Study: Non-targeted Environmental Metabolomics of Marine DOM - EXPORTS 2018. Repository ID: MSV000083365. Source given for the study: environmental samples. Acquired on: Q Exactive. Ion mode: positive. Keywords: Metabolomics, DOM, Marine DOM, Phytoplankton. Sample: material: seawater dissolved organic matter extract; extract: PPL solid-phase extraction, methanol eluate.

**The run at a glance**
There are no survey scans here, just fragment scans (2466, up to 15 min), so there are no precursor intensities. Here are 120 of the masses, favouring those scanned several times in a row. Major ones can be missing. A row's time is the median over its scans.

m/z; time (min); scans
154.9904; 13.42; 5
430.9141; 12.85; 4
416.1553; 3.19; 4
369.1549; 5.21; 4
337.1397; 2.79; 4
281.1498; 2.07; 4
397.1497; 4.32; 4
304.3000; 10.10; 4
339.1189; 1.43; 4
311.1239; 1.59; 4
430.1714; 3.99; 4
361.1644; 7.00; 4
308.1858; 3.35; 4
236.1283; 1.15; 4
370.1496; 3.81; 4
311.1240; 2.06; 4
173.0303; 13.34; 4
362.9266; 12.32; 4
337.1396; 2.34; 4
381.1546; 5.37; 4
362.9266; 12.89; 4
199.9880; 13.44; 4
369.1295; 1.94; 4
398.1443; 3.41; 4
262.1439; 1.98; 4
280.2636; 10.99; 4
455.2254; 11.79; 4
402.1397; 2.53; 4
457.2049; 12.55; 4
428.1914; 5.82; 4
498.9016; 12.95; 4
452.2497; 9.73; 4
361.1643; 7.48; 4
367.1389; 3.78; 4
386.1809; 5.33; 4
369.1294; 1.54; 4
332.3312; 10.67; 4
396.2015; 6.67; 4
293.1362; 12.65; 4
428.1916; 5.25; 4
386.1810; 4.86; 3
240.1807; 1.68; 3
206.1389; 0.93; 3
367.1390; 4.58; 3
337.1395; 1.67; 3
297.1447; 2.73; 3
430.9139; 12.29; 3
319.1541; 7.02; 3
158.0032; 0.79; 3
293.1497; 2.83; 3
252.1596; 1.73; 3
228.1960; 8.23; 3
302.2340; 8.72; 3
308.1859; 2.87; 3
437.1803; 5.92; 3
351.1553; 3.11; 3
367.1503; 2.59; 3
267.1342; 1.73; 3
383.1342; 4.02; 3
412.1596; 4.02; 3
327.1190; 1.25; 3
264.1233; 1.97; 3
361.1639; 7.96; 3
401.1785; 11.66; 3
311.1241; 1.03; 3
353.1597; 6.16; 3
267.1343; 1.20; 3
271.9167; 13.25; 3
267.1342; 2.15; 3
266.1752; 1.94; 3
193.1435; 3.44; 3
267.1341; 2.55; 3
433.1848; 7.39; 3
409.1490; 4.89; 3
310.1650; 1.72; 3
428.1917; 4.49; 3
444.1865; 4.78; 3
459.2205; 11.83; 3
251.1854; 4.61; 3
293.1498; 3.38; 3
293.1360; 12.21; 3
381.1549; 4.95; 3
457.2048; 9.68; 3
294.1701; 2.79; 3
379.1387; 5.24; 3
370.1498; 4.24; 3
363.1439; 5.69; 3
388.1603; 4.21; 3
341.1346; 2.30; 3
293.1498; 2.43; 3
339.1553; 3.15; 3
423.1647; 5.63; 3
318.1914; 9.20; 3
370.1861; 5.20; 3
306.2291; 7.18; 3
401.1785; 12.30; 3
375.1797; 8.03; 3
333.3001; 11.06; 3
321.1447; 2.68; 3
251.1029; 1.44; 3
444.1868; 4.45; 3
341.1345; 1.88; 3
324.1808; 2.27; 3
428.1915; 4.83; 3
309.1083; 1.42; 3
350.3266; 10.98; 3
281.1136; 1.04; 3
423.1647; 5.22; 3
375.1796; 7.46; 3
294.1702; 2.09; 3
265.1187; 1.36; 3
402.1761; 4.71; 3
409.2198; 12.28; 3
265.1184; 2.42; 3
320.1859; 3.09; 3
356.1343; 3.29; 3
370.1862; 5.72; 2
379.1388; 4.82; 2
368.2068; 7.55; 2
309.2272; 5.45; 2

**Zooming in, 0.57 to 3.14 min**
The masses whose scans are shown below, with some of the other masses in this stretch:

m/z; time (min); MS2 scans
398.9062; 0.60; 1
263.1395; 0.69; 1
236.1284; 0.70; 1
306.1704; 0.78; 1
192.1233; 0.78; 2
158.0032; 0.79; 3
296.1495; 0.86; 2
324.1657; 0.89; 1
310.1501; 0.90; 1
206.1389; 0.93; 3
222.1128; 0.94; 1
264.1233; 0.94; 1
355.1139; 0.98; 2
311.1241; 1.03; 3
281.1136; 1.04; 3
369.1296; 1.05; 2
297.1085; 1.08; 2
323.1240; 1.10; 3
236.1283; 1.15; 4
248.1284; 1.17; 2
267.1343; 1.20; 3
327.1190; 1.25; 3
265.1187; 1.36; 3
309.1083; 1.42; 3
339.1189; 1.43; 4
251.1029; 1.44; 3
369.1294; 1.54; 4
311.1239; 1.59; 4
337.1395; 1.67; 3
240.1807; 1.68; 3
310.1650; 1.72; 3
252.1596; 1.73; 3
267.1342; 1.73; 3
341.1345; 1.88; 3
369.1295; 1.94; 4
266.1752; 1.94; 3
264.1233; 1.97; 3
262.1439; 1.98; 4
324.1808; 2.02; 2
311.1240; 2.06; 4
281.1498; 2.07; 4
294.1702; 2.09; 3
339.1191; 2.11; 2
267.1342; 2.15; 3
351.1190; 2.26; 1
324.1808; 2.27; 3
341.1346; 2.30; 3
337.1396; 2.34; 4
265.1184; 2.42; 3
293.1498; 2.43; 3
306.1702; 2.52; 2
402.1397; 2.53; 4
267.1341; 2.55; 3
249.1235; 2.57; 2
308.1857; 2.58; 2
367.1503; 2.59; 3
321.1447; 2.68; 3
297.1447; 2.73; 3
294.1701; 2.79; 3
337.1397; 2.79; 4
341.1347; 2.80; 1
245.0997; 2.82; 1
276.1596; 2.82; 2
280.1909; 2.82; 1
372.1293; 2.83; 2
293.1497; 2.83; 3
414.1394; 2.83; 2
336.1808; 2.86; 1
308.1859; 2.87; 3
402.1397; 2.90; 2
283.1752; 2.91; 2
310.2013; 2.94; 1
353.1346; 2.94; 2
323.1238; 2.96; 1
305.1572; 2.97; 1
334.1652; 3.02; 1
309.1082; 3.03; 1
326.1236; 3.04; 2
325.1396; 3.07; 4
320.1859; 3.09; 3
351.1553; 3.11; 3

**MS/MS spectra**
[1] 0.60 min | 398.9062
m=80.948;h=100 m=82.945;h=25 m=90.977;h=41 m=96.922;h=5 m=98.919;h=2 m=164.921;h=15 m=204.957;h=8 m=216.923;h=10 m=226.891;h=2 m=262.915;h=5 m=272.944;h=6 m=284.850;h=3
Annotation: Reads as inorganic or metal-containing ion. Confidence 0.80.

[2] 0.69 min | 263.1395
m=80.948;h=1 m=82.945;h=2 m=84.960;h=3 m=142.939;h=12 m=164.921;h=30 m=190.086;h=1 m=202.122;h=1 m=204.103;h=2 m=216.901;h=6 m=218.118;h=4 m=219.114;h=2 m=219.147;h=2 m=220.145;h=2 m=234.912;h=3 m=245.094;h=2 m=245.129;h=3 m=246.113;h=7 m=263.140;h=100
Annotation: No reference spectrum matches. No confident formula. Losses from the precursor: NH3 to 246.113, H2O to 245.129, CH3NO to 218.118.

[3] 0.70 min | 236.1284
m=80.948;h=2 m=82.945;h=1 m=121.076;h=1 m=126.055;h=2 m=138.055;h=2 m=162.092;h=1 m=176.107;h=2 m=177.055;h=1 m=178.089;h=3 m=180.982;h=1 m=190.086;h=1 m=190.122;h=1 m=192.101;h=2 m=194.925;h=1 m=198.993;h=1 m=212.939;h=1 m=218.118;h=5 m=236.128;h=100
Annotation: Composition C13H18NO3+; not identified further. Confidence 0.91.
Annotated peaks: 126.055 = C6H8NO2+ (C7H10O lost); 138.055 = C7H8NO2+ (C6H10O lost); 162.092 = C10H12NO+ (C3H6O2 lost); 176.107 = C11H14NO+ (C2H4O2 lost); 177.055 = C10H9O3+ (C3H9N lost); 190.086 = C11H12NO2+ (C2H6O lost); 190.122 = C12H16NO+ (CH2O2 lost); 192.101 = C11H14NO2+ (C2H4O lost); 218.118 = C13H16NO2+ (H2O lost); 236.128 = C13H18NO3+ precursor

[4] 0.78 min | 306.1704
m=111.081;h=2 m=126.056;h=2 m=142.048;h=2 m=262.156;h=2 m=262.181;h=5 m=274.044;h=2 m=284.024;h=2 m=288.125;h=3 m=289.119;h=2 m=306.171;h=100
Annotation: Best ion formula, uncertain: C17H24NO4+. Confidence 0.60.
Annotated peaks: 111.081 = C7H11O+ (C10H13NO3 lost); 126.056 = C6H8NO2+ (C11H16O2 lost); 262.156 = C16H22O3+•; 262.181 = C16H24NO2+ (CO2 lost); 306.171 = C17H24NO4+ precursor
Candidates for C17H23NO4 [M+H]+, with the chance of each: benzyl 4-(2-ethoxy-2-oxoethyl)piperidine-1-carboxylate, CCOC(=O)CC1CCN(C(=O)OCc2ccccc2)CC1 (0.22); something else (0.78)

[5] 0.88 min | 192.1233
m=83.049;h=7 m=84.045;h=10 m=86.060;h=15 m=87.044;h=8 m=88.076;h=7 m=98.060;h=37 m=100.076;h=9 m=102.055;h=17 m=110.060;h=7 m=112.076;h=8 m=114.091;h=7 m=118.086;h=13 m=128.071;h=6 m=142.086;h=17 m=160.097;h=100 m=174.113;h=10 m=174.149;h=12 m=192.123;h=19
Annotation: Composition C8H18NO4+; not identified further. Confidence 1.00. Likely class: Organooxygen compounds.
Annotated peaks: 83.049 = C5H7O+; 84.045 = C4H6NO+; 86.060 = C4H8NO+ (C4H10O3 lost); 87.044 = C4H7O2+ (C4H11NO2 lost); 88.076 = C4H10NO+ (C4H8O3 lost); 98.060 = C5H8NO+; 100.076 = C5H10NO+ (C3H8O3 lost); 102.055 = C4H8NO2+ (C4H10O2 lost); 110.060 = C6H8NO+; 112.076 = C6H10NO+; 114.091 = C6H12NO+ (C2H6O3 lost); 118.086 = C5H12NO2+ (C3H6O2 lost); 128.071 = C6H10NO2+; 142.086 = C7H12NO2+; 160.097 = C7H14NO3+ (CH4O lost); 174.113 = C8H16NO3+ (H2O lost); 192.123 = C8H18NO4+ precursor

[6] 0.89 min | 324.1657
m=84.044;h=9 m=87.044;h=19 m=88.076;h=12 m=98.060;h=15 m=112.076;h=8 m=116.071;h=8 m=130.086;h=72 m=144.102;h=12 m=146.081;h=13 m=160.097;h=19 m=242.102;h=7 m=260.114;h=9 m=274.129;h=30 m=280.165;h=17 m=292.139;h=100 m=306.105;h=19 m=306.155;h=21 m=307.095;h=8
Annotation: Composition C13H26NO8+; not identified further. Confidence 1.00. Likely class: Organooxygen compounds.
Annotated peaks: 84.044 = C4H6NO+; 87.044 = C4H7O2+; 88.076 = C4H10NO+; 98.060 = C5H8NO+; 112.076 = C6H10NO+; 116.071 = C5H10NO2+; 130.086 = C6H12NO2+ (C7H14O6 lost); 144.102 = C7H14NO2+ (C6H12O6 lost); 146.081 = C6H12NO3+ (C7H14O5 lost); 160.097 = C7H14NO3+ (C6H12O5 lost); 242.102 = C11H16NO5+; 260.114 = C11H18NO6+; 274.129 = C12H20NO6+; 292.139 = C12H22NO7+ (CH4O lost); 306.155 = C13H24NO7+ (H2O lost)

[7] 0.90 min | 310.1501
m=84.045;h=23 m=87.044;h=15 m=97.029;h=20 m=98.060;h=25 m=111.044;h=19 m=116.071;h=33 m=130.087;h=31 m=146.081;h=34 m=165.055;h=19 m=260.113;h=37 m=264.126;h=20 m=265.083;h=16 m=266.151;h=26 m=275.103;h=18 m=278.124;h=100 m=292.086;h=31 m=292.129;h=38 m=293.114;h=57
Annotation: Composition C12H24NO8+; not identified further. Another ion of the same compound would help confirm this. Confidence 0.96.
Annotated peaks: 84.045 = C4H6NO+; 87.044 = C4H7O2+; 97.029 = C5H5O2+; 98.060 = C5H8NO+; 111.044 = C6H7O2+; 116.071 = C5H10NO2+ (C7H14O6 lost); 130.087 = C6H12NO2+ (C6H12O6 lost); 146.081 = C6H12NO3+ (C6H12O5 lost); 165.055 = C9H9O3+; 260.113 = C11H18NO6+; 278.124 = C11H20NO7+ (CH4O lost)

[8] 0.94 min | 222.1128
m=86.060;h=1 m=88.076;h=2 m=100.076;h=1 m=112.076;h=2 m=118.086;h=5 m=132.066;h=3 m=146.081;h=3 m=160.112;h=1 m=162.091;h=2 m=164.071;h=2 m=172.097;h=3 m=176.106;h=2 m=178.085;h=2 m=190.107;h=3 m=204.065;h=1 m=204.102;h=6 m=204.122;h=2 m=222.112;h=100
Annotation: Composition C12H16NO3+; not identified further. Confidence 1.00.
Annotated peaks: 86.060 = C4H8NO+ (C8H8O2 lost); 88.076 = C4H10NO+ (C8H6O2 lost); 100.076 = C5H10NO+ (C7H6O2 lost); 112.076 = C6H10NO+ (C6H6O2 lost); 118.086 = C5H12NO2+ (C7H4O lost); 132.066 = C5H10NO3+ (C7H6 lost); 146.081 = C6H12NO3+ (C6H4 lost); 160.112 = C11H14N+ (CH2O3 lost); 162.091 = C10H12NO+ (C2H4O2 lost); 164.071 = C9H10NO2+ (C3H6O lost); 172.097 = C8H14NO3+ (C4H2 lost); 204.102 = C12H14NO2+ (H2O lost); 222.112 = C12H16NO3+ precursor

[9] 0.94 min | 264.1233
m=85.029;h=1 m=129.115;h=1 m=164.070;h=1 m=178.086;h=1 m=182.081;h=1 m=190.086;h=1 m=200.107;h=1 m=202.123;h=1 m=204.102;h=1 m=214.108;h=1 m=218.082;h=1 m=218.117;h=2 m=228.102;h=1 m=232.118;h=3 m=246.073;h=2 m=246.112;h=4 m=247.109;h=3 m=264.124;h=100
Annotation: Composition C14H18NO4+; not identified further. Confidence 0.99.
Annotated peaks: 85.029 = C4H5O2+ (C10H13NO2 lost); 164.070 = C9H10NO2+ (C5H8O2 lost); 178.086 = C10H12NO2+ (C4H6O2 lost); 182.081 = C9H12NO3+ (C5H6O lost); 190.086 = C11H12NO2+ (C3H6O2 lost); 200.107 = C13H14NO+ (CH2O2 + H2O lost); 202.123 = C13H16NO+ (CH2O3 lost); 204.102 = C12H14NO2+ (C2H4O2 lost); 214.108 = C10H16NO4+ (C4H2 lost); 218.082 = C12H12NO3+ (C2H6O lost); 218.117 = C13H16NO2+ (CH2O2 lost); 228.102 = C14H14NO2+ (2 H2O lost); 246.112 = C14H16NO3+ (H2O lost); 264.124 = C14H18NO4+ precursor

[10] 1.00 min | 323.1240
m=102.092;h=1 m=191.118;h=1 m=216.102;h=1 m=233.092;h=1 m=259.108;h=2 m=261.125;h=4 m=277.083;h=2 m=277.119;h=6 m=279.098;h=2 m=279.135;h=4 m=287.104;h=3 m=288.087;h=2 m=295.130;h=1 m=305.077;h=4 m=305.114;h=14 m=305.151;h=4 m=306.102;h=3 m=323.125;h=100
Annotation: Composition C15H19N2O6+; not identified further. Confidence 0.99.
Annotated peaks: 102.092 = C5H12NO+; 191.118 = C11H15N2O+ (C4H4O5 lost); 216.102 = C13H14NO2+ (C2H5NO4 lost); 233.092 = C12H13N2O3+ (C3H6O3 lost); 259.108 = C14H15N2O3+ (CH2O2 + H2O lost); 261.125 = C14H17N2O3+ (CH2O3 lost); 277.083 = C13H13N2O5+ (C2H6O lost); 277.119 = C14H17N2O4+ (CH2O2 lost); 279.098 = C13H15N2O5+ (C2H4O lost); 279.135 = C14H19N2O4+ (CO2 lost); 288.087 = C15H14NO5+ (H2O + NH3 lost); 305.114 = C15H17N2O5+ (H2O lost); 323.125 = C15H19N2O6+ precursor

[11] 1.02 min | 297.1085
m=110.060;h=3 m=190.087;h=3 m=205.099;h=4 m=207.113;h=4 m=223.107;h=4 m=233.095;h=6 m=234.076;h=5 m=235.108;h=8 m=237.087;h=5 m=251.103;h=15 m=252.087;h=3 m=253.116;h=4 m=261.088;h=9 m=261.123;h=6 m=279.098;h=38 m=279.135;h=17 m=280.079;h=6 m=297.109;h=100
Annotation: Composition C13H17N2O6+; not identified further. Confidence 1.00.
Annotated peaks: 110.060 = C6H8NO+ (C7H9NO5 lost); 190.087 = C11H12NO2+ (C2H5NO4 lost); 207.113 = C11H15N2O2+ (C2H2O4 lost); 223.107 = C11H15N2O3+ (C2H2O3 lost); 234.076 = C12H12NO4+ (CH5NO2 lost); 235.108 = C12H15N2O3+ (CH2O3 lost); 237.087 = C11H13N2O4+ (C2H4O2 lost); 251.103 = C12H15N2O4+ (CH2O2 lost); 252.087 = C12H14NO5+ (CH3NO lost); 261.088 = C13H13N2O4+ (2 H2O lost); 279.098 = C13H15N2O5+ (H2O lost); 297.109 = C13H17N2O6+ precursor

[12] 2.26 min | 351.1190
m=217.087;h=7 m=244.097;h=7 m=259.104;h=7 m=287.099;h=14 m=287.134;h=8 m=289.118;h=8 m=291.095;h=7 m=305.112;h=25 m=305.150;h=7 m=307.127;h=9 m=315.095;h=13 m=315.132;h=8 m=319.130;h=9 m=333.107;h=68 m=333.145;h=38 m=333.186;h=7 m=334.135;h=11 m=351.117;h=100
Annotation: Best ion formula, uncertain: C16H19N2O7+. Another ion of the same compound would help confirm this.

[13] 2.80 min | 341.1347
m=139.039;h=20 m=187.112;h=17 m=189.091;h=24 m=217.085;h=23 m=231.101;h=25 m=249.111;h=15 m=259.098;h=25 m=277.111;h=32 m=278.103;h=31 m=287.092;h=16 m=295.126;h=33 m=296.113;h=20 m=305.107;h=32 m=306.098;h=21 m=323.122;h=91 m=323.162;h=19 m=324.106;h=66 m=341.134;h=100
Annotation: Best ion formula, uncertain: C15H21N2O7+. This scan alone may not settle the call.

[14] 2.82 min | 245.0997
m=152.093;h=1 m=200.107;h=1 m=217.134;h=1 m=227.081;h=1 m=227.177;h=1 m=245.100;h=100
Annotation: Composition C9H18NaO6+; not identified further. Another ion of the same compound would help confirm this.

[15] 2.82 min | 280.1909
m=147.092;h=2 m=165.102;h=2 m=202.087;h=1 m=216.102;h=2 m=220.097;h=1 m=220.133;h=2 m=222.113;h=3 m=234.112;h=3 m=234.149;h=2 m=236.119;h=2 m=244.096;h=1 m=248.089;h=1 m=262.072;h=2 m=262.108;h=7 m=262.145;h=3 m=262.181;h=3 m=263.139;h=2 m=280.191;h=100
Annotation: Best ion formula, uncertain: C16H26NO3+. This scan alone may not settle the call.

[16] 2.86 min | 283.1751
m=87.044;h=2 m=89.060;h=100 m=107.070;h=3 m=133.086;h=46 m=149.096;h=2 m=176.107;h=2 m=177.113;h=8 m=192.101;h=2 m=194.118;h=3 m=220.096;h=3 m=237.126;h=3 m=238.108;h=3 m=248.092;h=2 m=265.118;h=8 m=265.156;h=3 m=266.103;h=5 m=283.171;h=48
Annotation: Likely Hexaethylene glycol, OCCOCCOCCOCCOCCOCCO (C12H26O7, [M+H]+). Confidence 0.83. Likely class: Organooxygen compounds.
Annotated peaks: 89.060 = C4H9O2+ (C8H18O5 lost); 133.086 = C6H13O3+ (C6H14O4 lost); 177.113 = C8H17O4+ (C4H10O3 lost)
Candidates for C12H26O7 [M+H]+, with the chance of each: Hexaethylene glycol, OCCOCCOCCOCCOCCOCCO (0.83); something else (0.17)

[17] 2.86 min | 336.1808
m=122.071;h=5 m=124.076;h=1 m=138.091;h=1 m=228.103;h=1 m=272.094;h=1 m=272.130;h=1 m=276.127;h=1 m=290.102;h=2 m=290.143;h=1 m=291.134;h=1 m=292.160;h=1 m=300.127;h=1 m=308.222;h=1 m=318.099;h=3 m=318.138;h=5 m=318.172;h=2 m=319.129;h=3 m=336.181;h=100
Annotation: Best ion formula, uncertain: C18H26NO5+. The call may need more than this one scan.

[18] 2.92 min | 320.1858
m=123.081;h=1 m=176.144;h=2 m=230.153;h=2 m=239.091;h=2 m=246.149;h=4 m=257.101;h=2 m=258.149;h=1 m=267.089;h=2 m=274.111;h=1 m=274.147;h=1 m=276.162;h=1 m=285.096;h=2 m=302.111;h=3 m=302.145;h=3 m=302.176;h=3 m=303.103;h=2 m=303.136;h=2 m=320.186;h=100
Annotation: Best ion formula, uncertain: C18H26NO4+.

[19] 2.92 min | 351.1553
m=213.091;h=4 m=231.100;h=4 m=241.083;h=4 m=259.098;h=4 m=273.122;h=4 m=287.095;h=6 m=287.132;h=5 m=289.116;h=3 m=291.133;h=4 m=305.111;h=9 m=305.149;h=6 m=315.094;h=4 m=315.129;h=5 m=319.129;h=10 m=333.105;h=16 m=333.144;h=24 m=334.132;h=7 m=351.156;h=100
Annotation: Best ion formula, uncertain: C17H23N2O6+. Confidence 0.85.
Annotated peaks: 213.091 = C14H13O2+ (C3H10N2O4 lost); 305.149 = C16H21N2O4+ (CH2O2 lost); 319.129 = C16H19N2O5+ (CH4O lost); 333.144 = C17H21N2O5+ (H2O lost); 351.156 = C17H23N2O6+ precursor

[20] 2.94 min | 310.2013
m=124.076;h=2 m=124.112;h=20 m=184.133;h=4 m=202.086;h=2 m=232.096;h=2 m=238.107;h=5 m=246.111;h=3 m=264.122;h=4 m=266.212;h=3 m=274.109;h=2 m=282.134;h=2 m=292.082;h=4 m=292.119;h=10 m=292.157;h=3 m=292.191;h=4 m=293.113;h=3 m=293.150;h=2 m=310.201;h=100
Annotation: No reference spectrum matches. No confident formula. Losses from the precursor: H2O to 292.191, CO2 to 266.212. By mass alone: 124.112 C8H14N+, 124.076 C7H10NO+.

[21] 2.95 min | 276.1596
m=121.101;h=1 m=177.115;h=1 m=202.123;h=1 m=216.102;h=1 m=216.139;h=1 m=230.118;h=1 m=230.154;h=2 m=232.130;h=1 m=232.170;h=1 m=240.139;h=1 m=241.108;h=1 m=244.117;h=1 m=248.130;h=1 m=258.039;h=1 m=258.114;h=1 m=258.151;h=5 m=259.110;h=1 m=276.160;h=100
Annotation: Composition C16H22NO3+; not identified further.

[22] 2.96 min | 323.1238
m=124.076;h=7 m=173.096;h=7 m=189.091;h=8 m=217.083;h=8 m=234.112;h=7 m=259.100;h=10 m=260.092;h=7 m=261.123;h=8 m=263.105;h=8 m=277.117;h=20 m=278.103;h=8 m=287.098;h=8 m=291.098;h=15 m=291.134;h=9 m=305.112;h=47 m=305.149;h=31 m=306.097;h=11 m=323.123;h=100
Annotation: Composition C15H19N2O6+; not identified further.

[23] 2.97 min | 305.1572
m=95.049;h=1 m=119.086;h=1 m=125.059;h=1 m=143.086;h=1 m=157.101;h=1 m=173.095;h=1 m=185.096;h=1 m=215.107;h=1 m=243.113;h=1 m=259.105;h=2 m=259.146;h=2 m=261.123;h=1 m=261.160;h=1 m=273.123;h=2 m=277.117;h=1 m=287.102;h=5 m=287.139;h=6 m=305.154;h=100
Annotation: Comes out with scan 16, and the two masses fit one molecule, C12H26O7, as [M+H]+ there and [M+Na]+ here. Going by this scan only: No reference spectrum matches. No confident formula. By mass alone: 157.101 C12H13+, 143.086 C11H11+, 125.059 C7H9O2+, 119.086 C9H11+, 95.049 C6H7O+.

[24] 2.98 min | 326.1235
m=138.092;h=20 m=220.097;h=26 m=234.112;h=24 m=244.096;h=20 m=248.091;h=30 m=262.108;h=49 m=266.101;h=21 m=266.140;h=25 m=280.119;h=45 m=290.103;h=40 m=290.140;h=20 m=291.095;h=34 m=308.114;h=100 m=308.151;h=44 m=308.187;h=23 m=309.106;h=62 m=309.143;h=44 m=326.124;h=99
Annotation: C15H20NO7+; most likely C15H19NO7 as [M+H]+. No structure assigned. Confidence 0.86.
Annotated peaks: 138.092 = C8H12NO+ (C7H8O6 lost); 220.097 = C12H14NO3+ (C3H6O4 lost); 234.112 = C13H16NO3+ (C2H4O4 lost); 244.096 = C14H14NO3+; 248.091 = C13H14NO4+ (C2H6O3 lost); 262.108 = C14H16NO4+ (CH2O2 + H2O lost); 280.119 = C14H18NO5+ (CH2O2 lost); 290.103 = C15H16NO5+ (2 H2O lost); 308.114 = C15H18NO6+ (H2O lost); 326.124 = C15H20NO7+ precursor

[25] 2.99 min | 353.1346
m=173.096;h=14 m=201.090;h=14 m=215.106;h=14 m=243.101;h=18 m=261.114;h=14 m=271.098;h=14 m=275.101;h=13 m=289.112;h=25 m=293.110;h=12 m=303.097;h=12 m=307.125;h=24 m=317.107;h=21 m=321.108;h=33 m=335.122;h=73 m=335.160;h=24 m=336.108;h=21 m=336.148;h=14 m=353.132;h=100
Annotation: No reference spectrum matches. No confident formula. Losses from the precursor: NH3 to 336.108, CH4O to 321.108.

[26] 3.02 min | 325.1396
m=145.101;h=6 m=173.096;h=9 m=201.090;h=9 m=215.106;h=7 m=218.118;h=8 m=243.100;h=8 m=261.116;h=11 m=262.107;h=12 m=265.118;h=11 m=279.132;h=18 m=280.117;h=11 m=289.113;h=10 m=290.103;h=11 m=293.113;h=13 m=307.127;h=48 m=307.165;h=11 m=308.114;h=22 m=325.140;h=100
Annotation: Composition C15H21N2O6+; not identified further. Confidence 1.00.
Annotated peaks: 145.101 = C11H13+ (C4H8N2O6 lost); 173.096 = C12H13O+ (C3H8N2O5 lost); 201.090 = C13H13O2+ (C2H8N2O4 lost); 215.106 = C14H15O2+ (CH6N2O4 lost); 218.118 = C13H16NO2+ (C2H5NO4 lost); 262.107 = C14H16NO4+ (CH5NO2 lost); 265.118 = C13H17N2O4+ (C2H4O2 lost); 290.103 = C15H16NO5+ (H2O + NH3 lost); 293.113 = C14H17N2O5+ (CH4O lost); 308.114 = C15H18NO6+ (NH3 lost); 325.140 = C15H21N2O6+ precursor

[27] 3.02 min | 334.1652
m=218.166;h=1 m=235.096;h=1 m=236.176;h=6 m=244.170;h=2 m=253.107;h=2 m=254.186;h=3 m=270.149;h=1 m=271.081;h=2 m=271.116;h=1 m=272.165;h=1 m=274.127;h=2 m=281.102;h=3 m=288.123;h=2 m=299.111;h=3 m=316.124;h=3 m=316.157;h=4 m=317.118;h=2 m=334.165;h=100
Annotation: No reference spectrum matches. No confident formula. Losses from the precursor: C2H6O to 288.123, CH2O2 + H2O to 270.149.

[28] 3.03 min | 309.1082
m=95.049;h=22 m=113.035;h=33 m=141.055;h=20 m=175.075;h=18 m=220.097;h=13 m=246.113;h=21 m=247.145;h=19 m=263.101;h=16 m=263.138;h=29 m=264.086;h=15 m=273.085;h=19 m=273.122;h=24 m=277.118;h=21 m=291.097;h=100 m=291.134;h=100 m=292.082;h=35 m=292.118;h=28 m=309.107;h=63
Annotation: Best ion formula, uncertain: C14H17N2O6+.

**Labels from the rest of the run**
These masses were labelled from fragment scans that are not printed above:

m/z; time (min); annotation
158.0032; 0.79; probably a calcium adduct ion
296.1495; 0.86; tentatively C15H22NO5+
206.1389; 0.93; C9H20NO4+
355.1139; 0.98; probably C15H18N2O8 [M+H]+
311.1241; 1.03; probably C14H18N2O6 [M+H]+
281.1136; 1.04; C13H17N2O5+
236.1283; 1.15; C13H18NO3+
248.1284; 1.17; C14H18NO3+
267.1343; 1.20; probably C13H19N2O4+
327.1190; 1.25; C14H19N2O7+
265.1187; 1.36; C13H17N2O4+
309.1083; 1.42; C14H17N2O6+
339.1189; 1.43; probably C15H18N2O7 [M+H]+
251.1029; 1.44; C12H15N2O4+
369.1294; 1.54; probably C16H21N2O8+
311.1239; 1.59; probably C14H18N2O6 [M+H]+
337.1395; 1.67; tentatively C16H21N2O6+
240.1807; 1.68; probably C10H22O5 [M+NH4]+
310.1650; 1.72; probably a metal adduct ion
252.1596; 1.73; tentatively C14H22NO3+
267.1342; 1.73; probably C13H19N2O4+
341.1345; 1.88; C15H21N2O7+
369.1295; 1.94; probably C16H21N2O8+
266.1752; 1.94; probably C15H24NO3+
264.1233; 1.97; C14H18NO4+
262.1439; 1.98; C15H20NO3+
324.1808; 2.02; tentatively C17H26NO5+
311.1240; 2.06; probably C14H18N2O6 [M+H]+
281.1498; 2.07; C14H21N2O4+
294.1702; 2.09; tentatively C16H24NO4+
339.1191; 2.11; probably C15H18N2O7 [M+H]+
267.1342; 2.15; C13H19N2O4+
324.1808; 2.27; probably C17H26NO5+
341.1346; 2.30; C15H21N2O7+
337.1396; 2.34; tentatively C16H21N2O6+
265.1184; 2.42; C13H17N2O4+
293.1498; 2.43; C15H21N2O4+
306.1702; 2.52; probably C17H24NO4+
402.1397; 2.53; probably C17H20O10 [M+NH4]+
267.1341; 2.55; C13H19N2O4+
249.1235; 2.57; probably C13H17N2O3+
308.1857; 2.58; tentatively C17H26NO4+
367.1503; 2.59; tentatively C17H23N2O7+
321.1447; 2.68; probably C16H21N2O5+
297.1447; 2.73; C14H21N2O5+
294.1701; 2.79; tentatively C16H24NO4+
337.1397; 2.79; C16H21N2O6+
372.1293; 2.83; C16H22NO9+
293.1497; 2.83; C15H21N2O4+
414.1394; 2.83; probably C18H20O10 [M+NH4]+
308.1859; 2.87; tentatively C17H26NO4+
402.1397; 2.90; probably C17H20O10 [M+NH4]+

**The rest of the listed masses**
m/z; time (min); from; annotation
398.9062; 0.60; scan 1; probably an inorganic or metal-containing ion
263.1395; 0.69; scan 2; no label
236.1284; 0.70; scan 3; C13H18NO3+
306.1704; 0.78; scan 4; tentatively C17H24NO4+
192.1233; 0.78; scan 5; C8H18NO4+
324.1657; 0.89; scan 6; C13H26NO8+
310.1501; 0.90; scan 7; probably C12H24NO8+
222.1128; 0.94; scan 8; C12H16NO3+
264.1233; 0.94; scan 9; C14H18NO4+
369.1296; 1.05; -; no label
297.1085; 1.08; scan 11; C13H17N2O6+
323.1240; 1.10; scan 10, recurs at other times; C15H19N2O6+ (perhaps background, or a peak's tail)
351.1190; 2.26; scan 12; tentatively C16H19N2O7+
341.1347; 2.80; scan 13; tentatively C15H21N2O7+
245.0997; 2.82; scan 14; probably C9H18NaO6+
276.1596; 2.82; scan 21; probably C16H22NO3+
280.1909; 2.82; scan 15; tentatively C16H26NO3+
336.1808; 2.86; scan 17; tentatively C18H26NO5+
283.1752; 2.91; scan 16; likely Hexaethylene glycol, C12H26O7 [M+H]+, usually a lab contaminant
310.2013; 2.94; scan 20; no label
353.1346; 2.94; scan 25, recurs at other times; no label (perhaps background, or a peak's tail)
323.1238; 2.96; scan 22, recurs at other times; probably C15H19N2O6+ (perhaps background, or a peak's tail)
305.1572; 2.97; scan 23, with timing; probably [M+Na]+ of the molecule that gives 283.1752 (likely Hexaethylene glycol), usually a lab contaminant
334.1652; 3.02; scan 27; no label
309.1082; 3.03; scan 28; tentatively C14H17N2O6+
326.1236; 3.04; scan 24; probably C15H19NO7 [M+H]+
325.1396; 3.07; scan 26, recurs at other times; C15H21N2O6+ (perhaps background, or a peak's tail)
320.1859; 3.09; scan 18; tentatively C18H26NO4+
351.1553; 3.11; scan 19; tentatively C17H23N2O6+

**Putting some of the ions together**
- At 2.91 min, 2 masses probably come from one molecule, likely Hexaethylene glycol (C12H26O7), usually a lab contaminant: 283.1752 [M+H]+ and 305.1572 [M+Na]+.